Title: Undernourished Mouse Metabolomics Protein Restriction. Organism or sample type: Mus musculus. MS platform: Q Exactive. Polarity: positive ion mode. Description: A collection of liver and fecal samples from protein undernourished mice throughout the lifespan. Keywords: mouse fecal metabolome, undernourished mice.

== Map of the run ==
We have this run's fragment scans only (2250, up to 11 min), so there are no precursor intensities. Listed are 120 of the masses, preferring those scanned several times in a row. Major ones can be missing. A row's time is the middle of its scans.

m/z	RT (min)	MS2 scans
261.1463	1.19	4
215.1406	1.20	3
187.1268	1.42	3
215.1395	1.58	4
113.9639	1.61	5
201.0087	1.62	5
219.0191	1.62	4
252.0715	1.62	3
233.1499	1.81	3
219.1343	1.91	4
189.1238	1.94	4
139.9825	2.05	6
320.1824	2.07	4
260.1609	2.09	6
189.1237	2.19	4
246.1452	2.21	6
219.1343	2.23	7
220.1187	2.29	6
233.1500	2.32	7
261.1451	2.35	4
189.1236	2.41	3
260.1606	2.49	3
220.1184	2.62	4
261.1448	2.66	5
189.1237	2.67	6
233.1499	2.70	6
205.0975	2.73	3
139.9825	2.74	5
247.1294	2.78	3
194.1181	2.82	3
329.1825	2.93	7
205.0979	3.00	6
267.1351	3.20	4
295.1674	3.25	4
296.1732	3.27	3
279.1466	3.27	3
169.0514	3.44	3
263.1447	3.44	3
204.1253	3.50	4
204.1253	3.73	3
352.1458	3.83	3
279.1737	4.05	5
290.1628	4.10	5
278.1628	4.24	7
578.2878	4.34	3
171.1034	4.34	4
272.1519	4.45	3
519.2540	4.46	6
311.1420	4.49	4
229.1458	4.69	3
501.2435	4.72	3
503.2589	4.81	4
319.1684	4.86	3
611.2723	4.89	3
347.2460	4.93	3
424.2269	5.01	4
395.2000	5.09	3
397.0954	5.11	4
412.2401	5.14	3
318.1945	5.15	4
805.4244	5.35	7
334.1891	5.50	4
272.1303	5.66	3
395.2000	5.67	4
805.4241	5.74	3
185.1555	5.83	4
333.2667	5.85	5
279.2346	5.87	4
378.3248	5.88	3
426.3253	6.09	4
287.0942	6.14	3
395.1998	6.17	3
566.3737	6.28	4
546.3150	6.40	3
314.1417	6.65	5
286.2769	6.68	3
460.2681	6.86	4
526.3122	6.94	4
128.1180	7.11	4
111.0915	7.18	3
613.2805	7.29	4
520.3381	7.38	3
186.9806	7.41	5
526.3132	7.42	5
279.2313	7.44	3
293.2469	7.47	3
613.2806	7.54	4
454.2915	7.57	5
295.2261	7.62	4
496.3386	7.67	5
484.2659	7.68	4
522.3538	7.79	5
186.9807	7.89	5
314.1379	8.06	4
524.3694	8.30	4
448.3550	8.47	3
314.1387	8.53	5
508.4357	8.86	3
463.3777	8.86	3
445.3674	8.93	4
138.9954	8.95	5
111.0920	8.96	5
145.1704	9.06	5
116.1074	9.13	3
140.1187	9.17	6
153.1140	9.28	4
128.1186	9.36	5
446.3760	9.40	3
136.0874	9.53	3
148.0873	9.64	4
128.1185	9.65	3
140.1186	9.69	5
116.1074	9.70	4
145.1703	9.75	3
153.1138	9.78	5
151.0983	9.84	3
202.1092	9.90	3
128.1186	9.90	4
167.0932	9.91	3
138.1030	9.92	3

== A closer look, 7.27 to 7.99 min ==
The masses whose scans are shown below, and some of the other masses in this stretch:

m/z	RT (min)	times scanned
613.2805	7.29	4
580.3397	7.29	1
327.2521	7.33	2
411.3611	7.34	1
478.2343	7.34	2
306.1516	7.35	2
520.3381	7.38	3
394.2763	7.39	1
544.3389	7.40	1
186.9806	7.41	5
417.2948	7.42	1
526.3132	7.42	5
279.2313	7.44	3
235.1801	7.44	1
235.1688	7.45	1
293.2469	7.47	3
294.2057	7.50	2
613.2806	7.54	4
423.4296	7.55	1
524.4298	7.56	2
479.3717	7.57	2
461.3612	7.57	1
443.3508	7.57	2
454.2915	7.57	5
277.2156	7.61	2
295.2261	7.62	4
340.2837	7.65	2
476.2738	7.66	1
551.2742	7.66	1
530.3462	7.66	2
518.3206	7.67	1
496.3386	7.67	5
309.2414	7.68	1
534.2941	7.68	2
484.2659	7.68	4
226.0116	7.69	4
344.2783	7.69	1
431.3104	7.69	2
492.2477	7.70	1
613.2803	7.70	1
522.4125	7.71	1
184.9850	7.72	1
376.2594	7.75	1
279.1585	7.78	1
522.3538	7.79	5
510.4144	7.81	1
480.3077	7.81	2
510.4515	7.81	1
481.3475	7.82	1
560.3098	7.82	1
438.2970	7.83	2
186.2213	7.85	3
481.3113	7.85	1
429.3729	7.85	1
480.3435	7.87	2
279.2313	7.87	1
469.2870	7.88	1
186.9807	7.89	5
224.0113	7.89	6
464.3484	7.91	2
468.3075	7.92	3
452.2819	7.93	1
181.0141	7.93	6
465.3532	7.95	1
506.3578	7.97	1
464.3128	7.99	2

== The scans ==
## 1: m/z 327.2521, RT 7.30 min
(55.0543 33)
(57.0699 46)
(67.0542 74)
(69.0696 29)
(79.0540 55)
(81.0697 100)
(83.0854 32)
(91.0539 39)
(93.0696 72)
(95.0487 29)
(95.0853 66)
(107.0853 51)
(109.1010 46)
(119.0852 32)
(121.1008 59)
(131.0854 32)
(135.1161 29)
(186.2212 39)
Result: Likely formula C19H34O4 ([M+H]+, ion C19H35O4+). Confidence 0.78.
Peak assignments: 135.1161 = C10H15+; 131.0854 = C10H11+; 121.1008 = C9H13+; 119.0852 = C9H11+; 109.1010 = C8H13+; 107.0853 = C8H11+; 95.0853 = C7H11+; 95.0487 = C6H7O+; 93.0696 = C7H9+; 91.0539 = C7H7+; 83.0854 = C6H11+; 81.0697 = C6H9+; 79.0540 = C6H7+; 69.0696 = C5H9+; 67.0542 = C5H7+; 57.0699 = C4H9+; 55.0543 = C4H7+

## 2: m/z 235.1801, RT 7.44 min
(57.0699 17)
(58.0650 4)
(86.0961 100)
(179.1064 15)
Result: Best ion formula, uncertain: C14H23N2O+. This scan alone may not settle the call. Confidence 0.68.
Peak assignments: 86.0961 = C5H12N+; 58.0650 = C3H8N+; 57.0699 = C4H9+

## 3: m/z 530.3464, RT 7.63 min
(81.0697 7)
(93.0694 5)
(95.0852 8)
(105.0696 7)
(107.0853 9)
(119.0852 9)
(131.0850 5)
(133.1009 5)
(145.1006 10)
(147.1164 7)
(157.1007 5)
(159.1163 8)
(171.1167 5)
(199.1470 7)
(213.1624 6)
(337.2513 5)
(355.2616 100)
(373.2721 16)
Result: [M+NH4]+ of C31H44O6; a weak lead is CC(CCC(=O)O)C1CCC2C3C(O)CC4CC(OC(=O)c5ccccc5)CCC4(C)C3CC(O)C12C or something close to it. Confidence 0.52. Likely class: Steroids and steroid derivatives.
Candidates for C31H44O6 [M+NH4]+, with the chance of each: CC(CCC(=O)O)C1CCC2C3C(O)CC4CC(OC(=O)c5ccccc5)CCC4(C)C3CC(O)C12C: 40%; CC(CCC(=O)Oc1cccc(C=O)c1)C1CCC2C3C(O)CC4CC(O)CCC4(C)C3CC(O)C12C: 7%; CC(CCC(=O)O)C1CCC2C3C(O)CC4CC(O)CCC4(C)C3CC(OC(=O)c3ccccc3)C12C (in silico): 4%; other: 49%
Peak assignments: 373.2721 = C24H37O3+; 355.2616 = C24H35O2+; 337.2513 = C24H33O+; 213.1624 = C16H21+; 199.1470 = C15H19+; 171.1167 = C13H15+; 159.1163 = C12H15+; 157.1007 = C12H13+; 147.1164 = C11H15+; 145.1006 = C11H13+; 133.1009 = C10H13+; 131.0850 = C10H11+; 119.0852 = C9H11+; 107.0853 = C8H11+; 105.0696 = C8H9+; 95.0852 = C7H11+; 93.0694 = C7H9+; 81.0697 = C6H9+

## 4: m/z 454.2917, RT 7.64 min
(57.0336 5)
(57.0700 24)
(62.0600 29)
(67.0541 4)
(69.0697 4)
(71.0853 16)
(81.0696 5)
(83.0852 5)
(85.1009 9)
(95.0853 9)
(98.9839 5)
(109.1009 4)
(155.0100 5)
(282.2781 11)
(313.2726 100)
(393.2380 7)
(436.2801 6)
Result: Probably LPE 16:0, C21H44NO7P, as [M+H]+. This scan alone may not settle the call. Confidence 0.81.
Peak assignments: 436.2801 = C21H43NO6P+ (H2O lost); 393.2380 = C19H38O6P+ (C2H7NO lost); 313.2726 = C19H37O3+; 282.2781 = C18H36NO+; 155.0100 = C3H8O5P+; 109.1009 = C8H13+; 98.9839 = H4O4P+; 95.0853 = C7H11+; 85.1009 = C6H13+; 83.0852 = C6H11+; 81.0696 = C6H9+; 71.0853 = C5H11+; 69.0697 = C5H9+; 62.0600 = C2H8NO+; 57.0700 = C4H9+; 57.0336 = C3H5O+

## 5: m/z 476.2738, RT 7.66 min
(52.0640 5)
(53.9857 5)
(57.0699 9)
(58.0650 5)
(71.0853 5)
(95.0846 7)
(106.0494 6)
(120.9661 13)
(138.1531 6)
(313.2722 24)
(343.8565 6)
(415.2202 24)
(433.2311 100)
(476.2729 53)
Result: Elutes with scan 4, and together they fit one molecule, C21H44NO7P, as [M+H]+ there and [M+Na]+ here. Tentatively the lipid LPE 16:0 (C21H44NO7P, [M+Na]+). Confidence 0.58.
Peak assignments: 476.2729 = C21H44NNaO7P+ (precursor); 433.2311 = C19H39NaO7P+ (C2H5N lost); 415.2202 = C19H37NaO6P+ (C2H7NO lost); 313.2722 = C19H37O3+; 106.0494 = C3H8NO3+; 71.0853 = C5H11+; 58.0650 = C3H8N+; 57.0699 = C4H9+

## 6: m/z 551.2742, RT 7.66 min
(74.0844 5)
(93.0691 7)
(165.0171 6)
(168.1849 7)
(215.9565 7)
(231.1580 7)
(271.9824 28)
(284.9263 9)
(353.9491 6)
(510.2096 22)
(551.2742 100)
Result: Comes out with scan 3, and together they fit one molecule, C31H44O6, as [M+NH4]+ there and [M+K]+ here. So this ion is probably C31H44KO6+.

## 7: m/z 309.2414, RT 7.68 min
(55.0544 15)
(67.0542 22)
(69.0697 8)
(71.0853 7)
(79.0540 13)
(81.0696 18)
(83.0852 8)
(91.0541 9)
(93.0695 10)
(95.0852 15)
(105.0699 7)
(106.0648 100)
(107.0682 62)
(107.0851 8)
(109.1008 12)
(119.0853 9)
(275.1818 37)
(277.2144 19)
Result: Likely formula C19H32O3 ([M+H]+, ion C19H33O3+). Much of the strong signal is not assigned to this ion.

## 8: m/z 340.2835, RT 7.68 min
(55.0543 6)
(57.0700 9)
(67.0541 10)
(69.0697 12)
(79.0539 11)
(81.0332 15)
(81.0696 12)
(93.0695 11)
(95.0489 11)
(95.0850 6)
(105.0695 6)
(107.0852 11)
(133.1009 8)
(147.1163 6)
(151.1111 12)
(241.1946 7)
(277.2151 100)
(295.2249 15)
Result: Likely formula C20H34O3 ([M+NH4]+, ion C20H38NO3+). Confidence 0.89.
Peak assignments: 295.2249 = C18H31O3+ (C2H7N lost); 277.2151 = C18H29O2+; 241.1946 = C18H25+; 151.1111 = C10H15O+; 147.1163 = C11H15+; 133.1009 = C10H13+; 107.0852 = C8H11+; 105.0695 = C8H9+; 95.0850 = C7H11+; 95.0489 = C6H7O+; 93.0695 = C7H9+; 81.0696 = C6H9+; 81.0332 = C5H5O+; 79.0539 = C6H7+; 69.0697 = C5H9+; 67.0541 = C5H7+; 57.0700 = C4H9+; 55.0543 = C4H7+

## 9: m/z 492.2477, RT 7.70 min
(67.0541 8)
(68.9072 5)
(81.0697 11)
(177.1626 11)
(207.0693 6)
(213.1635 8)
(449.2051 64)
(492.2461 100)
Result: Tentatively the lipid LPE 16:0 (C21H44NO7P, [M+K]+). This ion alone may not settle the call. Confidence 0.61.
Peak assignments: 492.2461 = C21H44KNO7P+ (precursor); 449.2051 = C19H39KO7P+ (C2H5N lost); 213.1635 = C16H21+; 177.1626 = C13H21+; 81.0697 = C6H9+; 67.0541 = C5H7+

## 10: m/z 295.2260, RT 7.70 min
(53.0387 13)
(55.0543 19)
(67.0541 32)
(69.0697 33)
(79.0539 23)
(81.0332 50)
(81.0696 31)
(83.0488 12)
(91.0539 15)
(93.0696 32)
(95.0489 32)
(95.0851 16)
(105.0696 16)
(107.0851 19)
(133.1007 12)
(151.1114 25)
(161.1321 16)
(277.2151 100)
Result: Best ion formula, uncertain: C18H31O3+. This scan alone may not settle the call. Confidence 0.59.
Peak assignments: 277.2151 = C18H29O2+ (H2O lost); 161.1321 = C12H17+; 151.1114 = C10H15O+; 133.1007 = C10H13+; 107.0851 = C8H11+; 105.0696 = C8H9+; 95.0851 = C7H11+; 95.0489 = C6H7O+; 93.0696 = C7H9+; 91.0539 = C7H7+; 83.0488 = C5H7O+; 81.0696 = C6H9+; 81.0332 = C5H5O+; 79.0539 = C6H7+; 69.0697 = C5H9+; 67.0541 = C5H7+; 55.0543 = C4H7+; 53.0387 = C4H5+

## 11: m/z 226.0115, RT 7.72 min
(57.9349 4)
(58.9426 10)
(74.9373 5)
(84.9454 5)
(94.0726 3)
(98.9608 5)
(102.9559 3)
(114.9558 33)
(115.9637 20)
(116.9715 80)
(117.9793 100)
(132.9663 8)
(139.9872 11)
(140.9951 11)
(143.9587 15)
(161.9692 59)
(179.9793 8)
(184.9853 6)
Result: Likely inorganic or metal-containing ion. Confidence 0.80.

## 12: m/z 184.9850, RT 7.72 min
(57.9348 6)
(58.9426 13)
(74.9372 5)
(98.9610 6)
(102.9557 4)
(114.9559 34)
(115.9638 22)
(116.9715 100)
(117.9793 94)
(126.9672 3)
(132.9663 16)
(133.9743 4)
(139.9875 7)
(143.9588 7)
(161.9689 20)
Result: Likely inorganic or metal-containing ion. Confidence 0.80.

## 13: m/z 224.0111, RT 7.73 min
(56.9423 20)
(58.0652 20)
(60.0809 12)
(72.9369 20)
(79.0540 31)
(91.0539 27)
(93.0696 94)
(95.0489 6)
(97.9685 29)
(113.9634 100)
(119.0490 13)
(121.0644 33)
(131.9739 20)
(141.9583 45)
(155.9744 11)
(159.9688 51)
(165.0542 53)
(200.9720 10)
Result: Likely inorganic or metal-containing ion. Confidence 0.80.

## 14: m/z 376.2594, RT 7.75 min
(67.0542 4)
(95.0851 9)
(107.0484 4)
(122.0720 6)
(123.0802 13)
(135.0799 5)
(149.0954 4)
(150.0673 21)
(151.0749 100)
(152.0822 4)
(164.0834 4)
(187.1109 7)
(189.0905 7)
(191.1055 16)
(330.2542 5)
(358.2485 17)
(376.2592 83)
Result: Best ion formula, uncertain: C21H34N3O3+. This scan alone may not settle the call. Confidence 0.72.
Peak assignments: 376.2592 = C21H34N3O3+ (precursor); 358.2485 = C21H32N3O2+ (H2O lost); 330.2542 = C20H32N3O+ (CH2O2 lost); 189.0905 = C12H13O2+; 187.1109 = C13H15O+; 151.0749 = C9H11O2+; 150.0673 = C7H8N3O+; 135.0799 = C9H11O+; 123.0802 = C8H11O+; 122.0720 = C6H8N3+; 107.0484 = C7H7O+; 95.0851 = C7H11+; 67.0542 = C5H7+

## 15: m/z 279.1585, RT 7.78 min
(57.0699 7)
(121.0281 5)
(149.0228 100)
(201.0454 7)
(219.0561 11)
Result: Likely Dibutyl phthalate, CCCCOC(=O)c1ccccc1C(=O)OCCCC or a close isomer (C16H22O4, [M+H]+). Confidence 0.82.
Peak assignments: 149.0228 = C8H5O3+; 121.0281 = C7H5O2+; 57.0699 = C4H9+

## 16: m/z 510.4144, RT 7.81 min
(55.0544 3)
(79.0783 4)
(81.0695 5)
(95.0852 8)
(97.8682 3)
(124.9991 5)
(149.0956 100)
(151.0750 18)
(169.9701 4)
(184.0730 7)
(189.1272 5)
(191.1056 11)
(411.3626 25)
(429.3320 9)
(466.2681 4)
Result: Best ion formula, uncertain: C30H56NO5+. This scan alone may not settle the call. Confidence 0.56.
Peak assignments: 429.3320 = C28H45O3+; 411.3626 = C29H47O+; 191.1056 = C12H15O2+; 189.1272 = C13H17O+; 151.0750 = C9H11O2+; 149.0956 = C10H13O+; 95.0852 = C7H11+; 81.0695 = C6H9+

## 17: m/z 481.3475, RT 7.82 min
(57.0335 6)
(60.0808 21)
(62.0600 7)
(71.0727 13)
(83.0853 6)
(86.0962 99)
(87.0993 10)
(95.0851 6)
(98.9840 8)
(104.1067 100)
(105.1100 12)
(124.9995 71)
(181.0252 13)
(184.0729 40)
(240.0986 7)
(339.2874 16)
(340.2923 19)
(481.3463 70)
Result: Likely formula C24H50NO6P ([M+H]+, ion C24H51NO6P+). The selected precursor is its M+1 isotope peak. Confidence 0.81.

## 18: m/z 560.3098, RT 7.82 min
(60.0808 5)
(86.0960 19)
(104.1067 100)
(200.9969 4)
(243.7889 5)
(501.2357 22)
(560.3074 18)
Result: Probably LPC 18:1, C26H52NO7P, as [M+K]+. Confidence 0.89.
Peak assignments: 560.3074 = C26H52KNO7P+ (precursor); 501.2357 = C23H43KO7P+ (C3H9N lost); 104.1067 = C5H14NO+; 86.0960 = C5H12N+; 60.0808 = C3H10N+

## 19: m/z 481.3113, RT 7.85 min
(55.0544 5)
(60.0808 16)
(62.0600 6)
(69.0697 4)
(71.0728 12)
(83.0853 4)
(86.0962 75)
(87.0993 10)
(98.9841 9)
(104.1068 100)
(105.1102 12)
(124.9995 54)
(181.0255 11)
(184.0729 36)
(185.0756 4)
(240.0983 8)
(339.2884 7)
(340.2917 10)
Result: Ion formula C23H47NO7P+; adduct and structure open. Confidence 0.94. Likely class: Glycerophospholipids. The selected precursor is its M+1 isotope peak.

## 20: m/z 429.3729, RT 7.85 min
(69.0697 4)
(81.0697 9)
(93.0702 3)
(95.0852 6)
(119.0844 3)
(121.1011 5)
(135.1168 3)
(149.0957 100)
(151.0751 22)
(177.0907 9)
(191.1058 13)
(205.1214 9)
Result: Ion formula C29H49O2+; adduct and structure open. This scan alone may not settle the call. Confidence 0.95.
Candidates for C29H48O2 [M+H]+, with the chance of each: CC(=CCCC1(C)CCc2c(C)c(O)c(C)c(C)c2O1)CCCC(C)CCCC(C)C: 26%; CCC(C)=CCCC(C)CCCC(C)CCCC1(C)CCc2cc(O)c(C)c(C)c2O1: 3%; Cc1c(C)c2c(c(C)c1O)CCC(C)(CCCC(C)CCCC(C)CCC1CC1C)O2: 3%; other: 68%
Peak assignments: 205.1214 = C13H17O2+; 191.1058 = C12H15O2+; 177.0907 = C11H13O2+; 151.0751 = C9H11O2+; 149.0957 = C10H13O+; 121.1011 = C9H13+; 95.0852 = C7H11+; 81.0697 = C6H9+; 69.0697 = C5H9+

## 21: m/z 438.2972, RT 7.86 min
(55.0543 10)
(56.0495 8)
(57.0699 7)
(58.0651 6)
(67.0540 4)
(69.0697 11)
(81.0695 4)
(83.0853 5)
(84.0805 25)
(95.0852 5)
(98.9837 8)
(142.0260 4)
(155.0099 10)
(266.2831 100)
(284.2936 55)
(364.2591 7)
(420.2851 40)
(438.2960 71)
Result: Likely formula C21H44NO6P ([M+H]+, ion C21H45NO6P+). This scan alone may not settle the call. Confidence 0.75.
Peak assignments: 438.2960 = C21H45NO6P+ (precursor); 420.2851 = C21H43NO5P+ (H2O lost); 364.2591 = C18H39NO4P+ (C3H6O2 lost); 284.2936 = C18H38NO+; 266.2831 = C18H36N+; 155.0099 = C3H8O5P+; 98.9837 = H4O4P+; 95.0852 = C7H11+; 84.0805 = C5H10N+; 83.0853 = C6H11+; 69.0697 = C5H9+; 58.0651 = C3H8N+; 57.0699 = C4H9+; 56.0495 = C3H6N+; 55.0543 = C4H7+

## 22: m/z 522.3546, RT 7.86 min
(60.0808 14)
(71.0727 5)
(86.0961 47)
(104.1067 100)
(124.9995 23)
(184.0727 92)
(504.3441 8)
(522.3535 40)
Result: Appears at about the same time as scan 18, and the two masses fit one molecule, C26H52NO7P, as [M+K]+ there and [M+H]+ here. The ion is then C26H53NO7P+.
Peak assignments: 522.3535 = C26H53NO7P+ (precursor); 504.3441 = C26H51NO6P+ (H2O lost); 184.0727 = C5H15NO4P+; 124.9995 = C2H6O4P+; 104.1067 = C5H14NO+; 86.0961 = C5H12N+; 60.0808 = C3H10N+

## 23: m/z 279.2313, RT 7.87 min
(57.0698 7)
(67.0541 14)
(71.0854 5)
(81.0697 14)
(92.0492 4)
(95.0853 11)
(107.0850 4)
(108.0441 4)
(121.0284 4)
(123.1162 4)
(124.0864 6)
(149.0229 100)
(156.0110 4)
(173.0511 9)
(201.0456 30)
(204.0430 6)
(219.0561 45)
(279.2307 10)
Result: Best ion formula, uncertain: C18H31O2+. This scan alone may not settle the call. Much of the strong signal is not assigned to this ion.

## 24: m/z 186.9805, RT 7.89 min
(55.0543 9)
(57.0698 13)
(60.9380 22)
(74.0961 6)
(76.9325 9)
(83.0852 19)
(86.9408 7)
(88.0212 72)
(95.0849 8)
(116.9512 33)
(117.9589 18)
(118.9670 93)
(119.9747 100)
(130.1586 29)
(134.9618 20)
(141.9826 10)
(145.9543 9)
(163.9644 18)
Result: Likely inorganic or metal-containing ion. Confidence 0.80.

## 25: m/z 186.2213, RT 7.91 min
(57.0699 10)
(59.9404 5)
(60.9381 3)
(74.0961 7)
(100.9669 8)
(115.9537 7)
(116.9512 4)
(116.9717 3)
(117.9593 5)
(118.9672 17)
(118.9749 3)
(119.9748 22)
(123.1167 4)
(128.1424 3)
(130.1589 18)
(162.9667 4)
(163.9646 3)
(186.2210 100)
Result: Ion formula C12H28N+; adduct and structure open.

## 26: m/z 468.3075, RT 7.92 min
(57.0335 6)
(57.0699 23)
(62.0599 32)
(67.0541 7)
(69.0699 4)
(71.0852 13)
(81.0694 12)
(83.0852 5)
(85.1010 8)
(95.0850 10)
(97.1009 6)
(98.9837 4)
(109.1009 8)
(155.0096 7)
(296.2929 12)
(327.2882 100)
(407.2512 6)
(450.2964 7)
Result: Best ion formula, uncertain: C22H47NO7P+. This scan alone may not settle the call. Confidence 0.83.
Peak assignments: 450.2964 = C22H45NO6P+ (H2O lost); 327.2882 = C20H39O3+; 296.2929 = C19H38NO+; 155.0096 = C3H8O5P+; 109.1009 = C8H13+; 98.9837 = H4O4P+; 97.1009 = C7H13+; 95.0850 = C7H11+; 85.1010 = C6H13+; 83.0852 = C6H11+; 81.0694 = C6H9+; 71.0852 = C5H11+; 69.0699 = C5H9+; 67.0541 = C5H7+; 62.0599 = C2H8NO+; 57.0699 = C4H9+; 57.0335 = C3H5O+

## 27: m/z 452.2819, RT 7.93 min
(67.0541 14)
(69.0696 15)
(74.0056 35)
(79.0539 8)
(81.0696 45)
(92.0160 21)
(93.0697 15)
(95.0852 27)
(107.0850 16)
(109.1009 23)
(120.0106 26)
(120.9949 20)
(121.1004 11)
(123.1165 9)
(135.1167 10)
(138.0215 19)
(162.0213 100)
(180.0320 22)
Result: Best ion formula, uncertain: C25H42NO4S+. This scan alone may not settle the call. Confidence 0.71.
Candidates for C25H41NO4S [M+H]+, with the chance of each: CC(=O)NC(CS(=O)CC=C(C)CCC=C(C)CCC=C(C)CCC=C(C)C)C(=O)O: 33%; other: 67%
Peak assignments: 180.0320 = C5H10NO4S+; 162.0213 = C5H8NO3S+; 138.0215 = C3H8NO3S+; 135.1167 = C10H15+; 123.1165 = C9H15+; 121.1004 = C9H13+; 120.9949 = C3H5O3S+; 120.0106 = C3H6NO2S+; 109.1009 = C8H13+; 107.0850 = C8H11+; 95.0852 = C7H11+; 93.0697 = C7H9+; 92.0160 = C2H6NOS+; 81.0696 = C6H9+; 79.0539 = C6H7+; 74.0056 = C2H4NS+; 69.0696 = C5H9+; 67.0541 = C5H7+

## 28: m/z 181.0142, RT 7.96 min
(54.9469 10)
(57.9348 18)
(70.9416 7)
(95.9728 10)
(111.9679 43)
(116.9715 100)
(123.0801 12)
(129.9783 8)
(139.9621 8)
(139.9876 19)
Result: Likely inorganic or metal-containing ion. Confidence 0.80.

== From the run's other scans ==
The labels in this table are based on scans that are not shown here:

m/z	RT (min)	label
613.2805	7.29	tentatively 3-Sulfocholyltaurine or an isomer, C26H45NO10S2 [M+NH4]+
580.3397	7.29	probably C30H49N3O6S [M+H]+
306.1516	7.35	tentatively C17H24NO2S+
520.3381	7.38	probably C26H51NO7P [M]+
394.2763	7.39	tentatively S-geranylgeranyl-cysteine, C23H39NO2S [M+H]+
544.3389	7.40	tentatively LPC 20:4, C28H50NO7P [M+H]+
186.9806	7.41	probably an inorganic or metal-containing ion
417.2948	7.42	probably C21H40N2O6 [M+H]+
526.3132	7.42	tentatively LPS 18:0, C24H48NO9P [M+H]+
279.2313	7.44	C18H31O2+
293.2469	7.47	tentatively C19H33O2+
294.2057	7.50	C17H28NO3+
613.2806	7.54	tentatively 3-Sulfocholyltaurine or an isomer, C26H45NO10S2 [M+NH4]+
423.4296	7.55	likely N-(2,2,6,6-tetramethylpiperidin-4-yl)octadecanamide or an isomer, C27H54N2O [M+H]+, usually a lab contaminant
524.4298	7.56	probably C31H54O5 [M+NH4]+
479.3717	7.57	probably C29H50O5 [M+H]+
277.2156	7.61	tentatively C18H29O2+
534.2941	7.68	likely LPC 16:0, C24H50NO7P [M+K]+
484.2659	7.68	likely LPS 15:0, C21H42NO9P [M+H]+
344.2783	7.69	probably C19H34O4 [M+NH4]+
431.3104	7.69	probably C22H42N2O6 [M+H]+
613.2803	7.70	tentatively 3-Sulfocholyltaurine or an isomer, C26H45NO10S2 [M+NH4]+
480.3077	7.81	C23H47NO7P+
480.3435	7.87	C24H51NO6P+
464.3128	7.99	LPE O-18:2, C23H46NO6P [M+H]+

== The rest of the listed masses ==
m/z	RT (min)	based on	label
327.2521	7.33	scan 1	probably C19H34O4 [M+H]+
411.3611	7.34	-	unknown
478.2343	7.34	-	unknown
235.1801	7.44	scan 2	tentatively C14H23N2O+
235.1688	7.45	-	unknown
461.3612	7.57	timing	probably [M+H-H2O]+ of the molecule that gives 479.3717 (C29H50O5)
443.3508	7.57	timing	probably [M+H-2H2O]+ of the molecule that gives 479.3717 (C29H50O5)
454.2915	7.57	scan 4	likely LPE 16:0, C21H44NO7P [M+H]+
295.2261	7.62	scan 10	tentatively C18H31O3+
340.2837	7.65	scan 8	probably C20H34O3 [M+NH4]+
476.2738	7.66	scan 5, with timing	probably [M+Na]+ of the molecule that gives 454.2915 (likely LPE 16:0)
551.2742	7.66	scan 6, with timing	probably [M+K]+ of the molecule that gives 530.3462 (C31H44O6)
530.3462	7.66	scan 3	tentatively CC(CCC(=O)O)C1CCC2C3C(O)CC4CC(OC(=O)c5ccccc5)CCC4(C)C3CC(O)C12C or an isomer, C31H44O6 [M+NH4]+
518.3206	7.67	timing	probably [M+Na]+ of the molecule that gives 534.2941 (likely LPC 16:0)
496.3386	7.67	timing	probably [M+H]+ of the molecule that gives 534.2941 (likely LPC 16:0)
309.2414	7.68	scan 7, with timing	probably [M+H-H2O]+ of the molecule that gives 344.2783 (C19H34O4)
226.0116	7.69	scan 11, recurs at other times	probably an inorganic or metal-containing ion (perhaps background, or a peak's tail)
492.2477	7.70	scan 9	tentatively LPE 16:0, C21H44NO7P [M+K]+
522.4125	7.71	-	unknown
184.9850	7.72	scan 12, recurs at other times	probably an inorganic or metal-containing ion (perhaps background, or a peak's tail)
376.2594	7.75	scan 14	tentatively C21H34N3O3+
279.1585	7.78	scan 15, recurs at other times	likely Dibutyl phthalate or an isomer, C16H22O4 [M+H]+, usually a lab contaminant (perhaps background, or a peak's tail)
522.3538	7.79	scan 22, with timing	probably [M+H]+ of the molecule that gives 560.3098 (likely LPC 18:1)
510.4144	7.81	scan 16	tentatively C30H56NO5+
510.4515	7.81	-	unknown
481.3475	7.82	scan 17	perhaps an isotope peak of C24H51NO6P+
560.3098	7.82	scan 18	likely LPC 18:1, C26H52NO7P [M+K]+
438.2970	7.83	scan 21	probably C21H44NO6P [M+H]+
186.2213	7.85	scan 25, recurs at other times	probably C12H28N+ (perhaps background, or a peak's tail)
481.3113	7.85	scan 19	perhaps an isotope peak of C23H47NO7P+
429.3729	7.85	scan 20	probably C29H49O2+
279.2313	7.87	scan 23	tentatively C18H31O2+ (the spectrum may be mixed)
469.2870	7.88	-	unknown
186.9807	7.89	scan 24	probably an inorganic or metal-containing ion
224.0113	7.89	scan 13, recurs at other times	probably an inorganic or metal-containing ion (perhaps background, or a peak's tail)
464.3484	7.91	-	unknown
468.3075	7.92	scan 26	tentatively C22H47NO7P+
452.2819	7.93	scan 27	tentatively C25H42NO4S+
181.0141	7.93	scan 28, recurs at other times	probably an inorganic or metal-containing ion (perhaps background, or a peak's tail)
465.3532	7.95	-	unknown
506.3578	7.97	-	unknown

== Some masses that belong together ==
- At 7.57 min, 3 masses probably come from one molecule, C29H50O5: 479.3717 [M+H]+, 461.3612 [M+H-H2O]+ and 443.3508 [M+H-2H2O]+.
- At 7.57 min, 2 masses probably come from one molecule, likely LPE 16:0 (C21H44NO7P): 454.2915 [M+H]+ and 476.2738 [M+Na]+.
- At 7.66 min, 2 masses probably come from one molecule, tentatively CC(CCC(=O)O)C1CCC2C3C(O)CC4CC(OC(=O)c5ccccc5)CCC4(C)C3CC(O)C12C or an isomer (C31H44O6): 530.3462 [M+NH4]+ and 551.2742 [M+K]+.
- At 7.68 min, 3 masses probably come from one molecule, likely LPC 16:0 (C24H50NO7P): 534.2941 [M+K]+, 496.3386 [M+H]+ and 518.3206 [M+Na]+.
- At 7.69 min, 2 masses probably come from one molecule, C19H34O4: 344.2783 [M+NH4]+ and 309.2414 [M+H-H2O]+.
- At 7.82 min, 2 masses probably come from one molecule, likely LPC 18:1 (C26H52NO7P): 560.3098 [M+K]+ and 522.3538 [M+H]+.